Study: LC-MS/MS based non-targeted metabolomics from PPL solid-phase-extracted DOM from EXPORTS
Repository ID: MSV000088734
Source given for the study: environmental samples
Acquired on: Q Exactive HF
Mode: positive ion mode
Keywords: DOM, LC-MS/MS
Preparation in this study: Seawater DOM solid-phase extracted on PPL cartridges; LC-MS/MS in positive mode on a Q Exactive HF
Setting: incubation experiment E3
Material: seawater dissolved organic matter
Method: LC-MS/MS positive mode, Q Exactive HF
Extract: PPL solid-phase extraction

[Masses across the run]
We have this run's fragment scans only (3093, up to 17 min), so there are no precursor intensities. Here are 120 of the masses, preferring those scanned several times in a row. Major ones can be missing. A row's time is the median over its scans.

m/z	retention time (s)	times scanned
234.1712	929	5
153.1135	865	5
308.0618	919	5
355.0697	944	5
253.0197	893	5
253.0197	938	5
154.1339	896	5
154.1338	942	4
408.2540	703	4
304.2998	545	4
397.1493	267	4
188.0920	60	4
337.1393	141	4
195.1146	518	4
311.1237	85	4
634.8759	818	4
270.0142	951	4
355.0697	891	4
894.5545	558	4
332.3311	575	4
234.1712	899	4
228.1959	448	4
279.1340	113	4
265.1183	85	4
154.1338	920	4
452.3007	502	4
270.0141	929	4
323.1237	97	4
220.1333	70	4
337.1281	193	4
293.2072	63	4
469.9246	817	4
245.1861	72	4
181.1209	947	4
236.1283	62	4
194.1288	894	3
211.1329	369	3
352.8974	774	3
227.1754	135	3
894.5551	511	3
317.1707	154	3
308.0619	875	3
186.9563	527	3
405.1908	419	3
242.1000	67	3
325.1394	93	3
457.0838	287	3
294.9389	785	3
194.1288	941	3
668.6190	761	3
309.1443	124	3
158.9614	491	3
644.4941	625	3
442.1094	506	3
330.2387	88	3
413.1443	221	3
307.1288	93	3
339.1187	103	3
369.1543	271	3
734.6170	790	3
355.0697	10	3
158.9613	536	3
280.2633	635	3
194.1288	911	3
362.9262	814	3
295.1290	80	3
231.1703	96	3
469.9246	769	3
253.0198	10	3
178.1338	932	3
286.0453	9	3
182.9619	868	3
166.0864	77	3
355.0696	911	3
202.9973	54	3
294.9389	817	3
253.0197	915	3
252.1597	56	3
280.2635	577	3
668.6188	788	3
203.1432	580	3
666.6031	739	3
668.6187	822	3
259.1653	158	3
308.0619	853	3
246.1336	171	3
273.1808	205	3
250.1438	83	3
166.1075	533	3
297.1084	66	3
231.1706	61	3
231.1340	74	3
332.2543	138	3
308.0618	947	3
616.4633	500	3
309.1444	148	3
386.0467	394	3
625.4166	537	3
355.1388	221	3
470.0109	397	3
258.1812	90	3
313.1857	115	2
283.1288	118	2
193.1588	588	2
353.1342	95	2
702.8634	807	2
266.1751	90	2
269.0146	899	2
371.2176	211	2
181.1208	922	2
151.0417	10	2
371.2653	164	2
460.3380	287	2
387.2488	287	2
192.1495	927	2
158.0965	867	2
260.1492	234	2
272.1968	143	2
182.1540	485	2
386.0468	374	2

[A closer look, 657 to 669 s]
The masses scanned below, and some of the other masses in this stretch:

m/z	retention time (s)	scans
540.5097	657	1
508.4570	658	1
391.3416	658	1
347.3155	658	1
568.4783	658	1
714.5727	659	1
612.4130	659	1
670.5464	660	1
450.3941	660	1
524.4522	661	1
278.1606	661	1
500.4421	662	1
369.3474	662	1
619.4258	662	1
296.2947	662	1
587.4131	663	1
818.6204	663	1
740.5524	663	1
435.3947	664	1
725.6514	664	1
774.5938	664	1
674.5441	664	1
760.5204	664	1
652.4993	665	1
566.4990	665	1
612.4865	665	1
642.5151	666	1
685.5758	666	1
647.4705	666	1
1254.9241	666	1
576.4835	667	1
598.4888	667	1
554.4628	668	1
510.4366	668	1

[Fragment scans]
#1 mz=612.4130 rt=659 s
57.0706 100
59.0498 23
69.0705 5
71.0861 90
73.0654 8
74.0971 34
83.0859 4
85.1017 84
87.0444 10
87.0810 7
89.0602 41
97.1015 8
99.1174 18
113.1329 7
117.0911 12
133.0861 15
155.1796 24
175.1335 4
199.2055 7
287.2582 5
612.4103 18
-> Small ions: 155.1796 C11H23+, 133.0861 C6H13O3+, 117.0911 C6H13O2+, 113.1329 C8H17+, 99.1174 C7H15+, 97.1015 C7H13+, 89.0602 C4H9O2+, 87.0810 C5H11O+, 87.0444 C4H7O2+, 85.1017 C6H13+, 74.0971 C4H12N+, 73.0654 C4H9O+, 71.0861 C5H11+, 69.0705 C5H9+. Possible markers: 89.0602 (polyethylene glycol unit).

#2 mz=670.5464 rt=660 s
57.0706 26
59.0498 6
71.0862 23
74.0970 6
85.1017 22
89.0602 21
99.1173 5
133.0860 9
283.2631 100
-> [M+NH4]+ of C35H72O10; a weak lead is CCCCCCCCCCCCOCC(C)OCC(C)OCC(C)OCC(C)OCC(C)OCCOCCOCCOCCO or something close to it. Estimated probability 0.51. Class: Organooxygen compounds.
Peaks:
- 57.0706: C4H9+
- 59.0498: C3H7O+
- 71.0862: C5H11+
- 85.1017: C6H13+
- 99.1173: C7H15+
- 283.2631: C18H35O2+

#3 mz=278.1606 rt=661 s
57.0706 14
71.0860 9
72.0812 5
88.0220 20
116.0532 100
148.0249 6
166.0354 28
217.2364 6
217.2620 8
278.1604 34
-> Small ions: 72.0812 C4H10N+, 71.0860 C5H11+. Tentative formulas, best first: C13H28NOS2+ 0.11.

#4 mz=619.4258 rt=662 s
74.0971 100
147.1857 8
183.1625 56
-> Small ions: 74.0971 C4H12N+. Tentative formulas, best first: C42H55N2O2+ 0.53. If right, neutral C42H54N2O2, [M+H]+.

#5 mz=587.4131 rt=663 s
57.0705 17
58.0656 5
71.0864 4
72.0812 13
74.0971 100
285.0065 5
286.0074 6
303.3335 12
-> Small ions: 74.0971 C4H12N+, 72.0812 C4H10N+, 58.0656 C3H8N+, 57.0705 C4H9+.

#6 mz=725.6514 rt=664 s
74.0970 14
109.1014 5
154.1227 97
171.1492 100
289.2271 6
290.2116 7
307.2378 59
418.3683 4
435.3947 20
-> Small ions: 171.1492 C9H19N2O+, 154.1227 C9H16NO+, 109.1014 C8H13+, 74.0970 C4H12N+.

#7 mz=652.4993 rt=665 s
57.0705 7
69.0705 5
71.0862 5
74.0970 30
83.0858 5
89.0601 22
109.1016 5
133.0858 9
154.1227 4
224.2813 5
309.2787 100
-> Composition C34H70NO10+; not identified further. Estimated probability 1.00. Class: Fatty Acyls.
Peaks:
- 57.0705: C4H9+
- 69.0705: C5H9+
- 71.0862: C5H11+
- 83.0858: C6H11+
- 109.1016: C8H13+
- 154.1227: C9H16NO+
- 309.2787: C20H37O2+

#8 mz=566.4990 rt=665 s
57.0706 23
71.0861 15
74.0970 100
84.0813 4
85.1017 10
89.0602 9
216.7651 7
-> Tentative composition C31H68NO7+. This spectrum alone may not be enough to confirm it. Estimated probability 0.71.
Peaks:
- 57.0706: C4H9+
- 71.0861: C5H11+
- 85.1017: C6H13+

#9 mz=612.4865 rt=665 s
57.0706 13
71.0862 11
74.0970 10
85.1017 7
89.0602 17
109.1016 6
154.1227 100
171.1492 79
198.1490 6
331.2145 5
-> Small ions: 171.1492 C9H19N2O+, 154.1227 C9H16NO+, 109.1016 C8H13+, 89.0602 C4H9O2+, 85.1017 C6H13+, 74.0970 C4H12N+, 71.0862 C5H11+. Possible markers: 89.0602 (polyethylene glycol unit).

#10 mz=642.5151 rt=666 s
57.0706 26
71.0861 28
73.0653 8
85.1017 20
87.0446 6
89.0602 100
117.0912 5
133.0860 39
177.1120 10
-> Ion C33H72NO10+, likely [M+NH4]+ of C33H68O10; structure open. Estimated probability 0.97. Class: Organooxygen compounds.
Peaks:
- 57.0706: C4H9+
- 71.0861: C5H11+
- 73.0653: C4H9O+
- 85.1017: C6H13+
- 87.0446: C4H7O2+
- 89.0602: C4H9O2+
- 117.0912: C6H13O2+
- 133.0860: C6H13O3+
- 177.1120: C8H17O4+

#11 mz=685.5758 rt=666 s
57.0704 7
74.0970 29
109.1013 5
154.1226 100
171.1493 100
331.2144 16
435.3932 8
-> Small ions: 171.1493 C9H19N2O+, 154.1226 C9H16NO+, 109.1013 C8H13+, 74.0970 C4H12N+, 57.0704 C4H9+.

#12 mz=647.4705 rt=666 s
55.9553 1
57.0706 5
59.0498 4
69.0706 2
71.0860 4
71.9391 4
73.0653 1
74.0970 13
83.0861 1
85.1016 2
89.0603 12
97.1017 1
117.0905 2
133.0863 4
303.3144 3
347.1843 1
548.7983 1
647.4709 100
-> Elutes with scan 10, and together they fit one molecule, C33H68O10, as [M+NH4]+ there and [M+Na]+ here. That would make the ion C33H68NaO10+.
Peaks:
- 57.0706: C4H9+
- 59.0498: C3H7O+
- 69.0706: C5H9+
- 71.0860: C5H11+
- 73.0653: C4H9O+
- 83.0861: C6H11+
- 85.1016: C6H13+
- 89.0603: C4H9O2+
- 97.1017: C7H13+
- 117.0905: C6H13O2+
- 133.0863: C6H13O3+
- 647.4709: C33H68NaO10+ precursor

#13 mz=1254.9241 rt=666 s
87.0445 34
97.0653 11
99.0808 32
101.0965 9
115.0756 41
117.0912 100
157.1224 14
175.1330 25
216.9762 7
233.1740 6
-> Likely CC(O)COC(C)COC(C)COC(C)COC(C)COC(C)COC(C)COC(C)COC(C)COC(C)COC(C)COC(C)COC(C)COC(C)COC(C)COC(C)COC(C)COC(C)COC(C)COC(C)COC(C)CO (C63H128O22, [M+NH4]+). Estimated probability 0.77.
Possible structures for C63H128O22 [M+NH4]+ (probability):
- CC(O)COC(C)COC(C)COC(C)COC(C)COC(C)COC(C)COC(C)COC(C)COC(C)COC(C)COC(C)COC(C)COC(C)COC(C)COC(C)COC(C)COC(C)COC(C)COC(C)COC(C)CO 77%
- none of these 23%
Peaks:
- 87.0445: C4H7O2+
- 97.0653: C6H9O+
- 99.0808: C6H11O+
- 101.0965: C6H13O+
- 115.0756: C6H11O2+
- 117.0912: C6H13O2+
- 157.1224: C9H17O2+
- 175.1330: C9H19O3+

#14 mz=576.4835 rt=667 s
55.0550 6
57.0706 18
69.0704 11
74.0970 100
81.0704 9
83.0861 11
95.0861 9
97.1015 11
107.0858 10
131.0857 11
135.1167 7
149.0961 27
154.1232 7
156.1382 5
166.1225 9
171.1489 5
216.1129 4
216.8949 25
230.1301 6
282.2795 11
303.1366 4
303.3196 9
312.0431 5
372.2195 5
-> Tentative formulas, best first: C32H66NO7+ 0.74. Under C32H66NO7+: fragment formulas: 282.2795 C18H36NO+, 166.1225 C10H16NO+, 156.1382 C9H18NO+, 154.1232 C9H16NO+, 149.0961 C10H13O+, 135.1167 C10H15+, 131.0857 C10H11+, 107.0858 C8H11+, 97.1015 C7H13+, 95.0861 C7H11+, 83.0861 C6H11+, 81.0704 C6H9+, 69.0704 C5H9+, 57.0706 C4H9+, 55.0550 C4H7+.

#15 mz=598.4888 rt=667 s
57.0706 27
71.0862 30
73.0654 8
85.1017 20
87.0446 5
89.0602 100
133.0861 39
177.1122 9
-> [M+NH4]+ of C31H64O9; a weak lead is CCCCCCCCCCCCCCCOCCOCCOCCOCCOCCOCCOCCOCCO or something close to it. Estimated probability 0.65. Class: Organooxygen compounds.
Peaks:
- 57.0706: C4H9+
- 71.0862: C5H11+
- 73.0654: C4H9O+
- 85.1017: C6H13+
- 87.0446: C4H7O2+

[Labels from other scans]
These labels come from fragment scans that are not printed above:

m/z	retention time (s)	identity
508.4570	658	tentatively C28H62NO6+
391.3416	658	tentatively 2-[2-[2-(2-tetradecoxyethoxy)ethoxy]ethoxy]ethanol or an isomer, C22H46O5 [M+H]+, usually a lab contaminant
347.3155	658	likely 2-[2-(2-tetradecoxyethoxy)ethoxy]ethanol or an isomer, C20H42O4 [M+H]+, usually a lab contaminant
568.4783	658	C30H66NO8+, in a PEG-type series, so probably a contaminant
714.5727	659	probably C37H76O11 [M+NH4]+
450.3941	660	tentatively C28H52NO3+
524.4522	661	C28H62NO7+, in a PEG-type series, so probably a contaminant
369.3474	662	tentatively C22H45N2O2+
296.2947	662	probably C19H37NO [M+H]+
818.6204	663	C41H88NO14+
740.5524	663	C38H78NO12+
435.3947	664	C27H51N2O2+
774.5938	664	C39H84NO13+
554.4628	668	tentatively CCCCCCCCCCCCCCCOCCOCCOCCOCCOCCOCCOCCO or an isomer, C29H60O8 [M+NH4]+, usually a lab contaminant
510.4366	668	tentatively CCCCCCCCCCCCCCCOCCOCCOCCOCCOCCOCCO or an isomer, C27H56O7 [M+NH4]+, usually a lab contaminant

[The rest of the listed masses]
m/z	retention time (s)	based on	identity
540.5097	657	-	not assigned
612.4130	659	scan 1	not assigned
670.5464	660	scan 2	tentatively CCCCCCCCCCCCOCC(C)OCC(C)OCC(C)OCC(C)OCC(C)OCCOCCOCCOCCO or an isomer, C35H72O10 [M+NH4]+, usually a lab contaminant
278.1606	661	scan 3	not assigned
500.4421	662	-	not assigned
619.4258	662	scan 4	not assigned
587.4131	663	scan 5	not assigned
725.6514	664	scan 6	not assigned
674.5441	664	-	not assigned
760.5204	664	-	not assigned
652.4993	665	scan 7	C34H70NO10+
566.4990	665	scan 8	tentatively C31H68NO7+
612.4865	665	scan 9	not assigned
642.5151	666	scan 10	probably C33H68O10 [M+NH4]+
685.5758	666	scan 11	not assigned
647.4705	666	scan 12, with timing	probably [M+Na]+ of the molecule that gives 642.5151 (C33H68O10)
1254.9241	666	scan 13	likely CC(O)COC(C)COC(C)COC(C)COC(C)COC(C)COC(C)COC(C)COC(C)COC(C)COC(C)COC(C)COC(C)COC(C)COC(C)COC(C)COC(C)COC(C)COC(C)COC(C)COC(C)CO, C63H128O22 [M+NH4]+, usually a lab contaminant
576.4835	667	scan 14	not assigned
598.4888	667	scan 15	tentatively CCCCCCCCCCCCCCCOCCOCCOCCOCCOCCOCCOCCOCCO or an isomer, C31H64O9 [M+NH4]+, usually a lab contaminant

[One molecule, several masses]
- At 666 s, 2 masses probably come from one molecule, C33H68O10: 642.5151 [M+NH4]+ and 647.4705 [M+Na]+.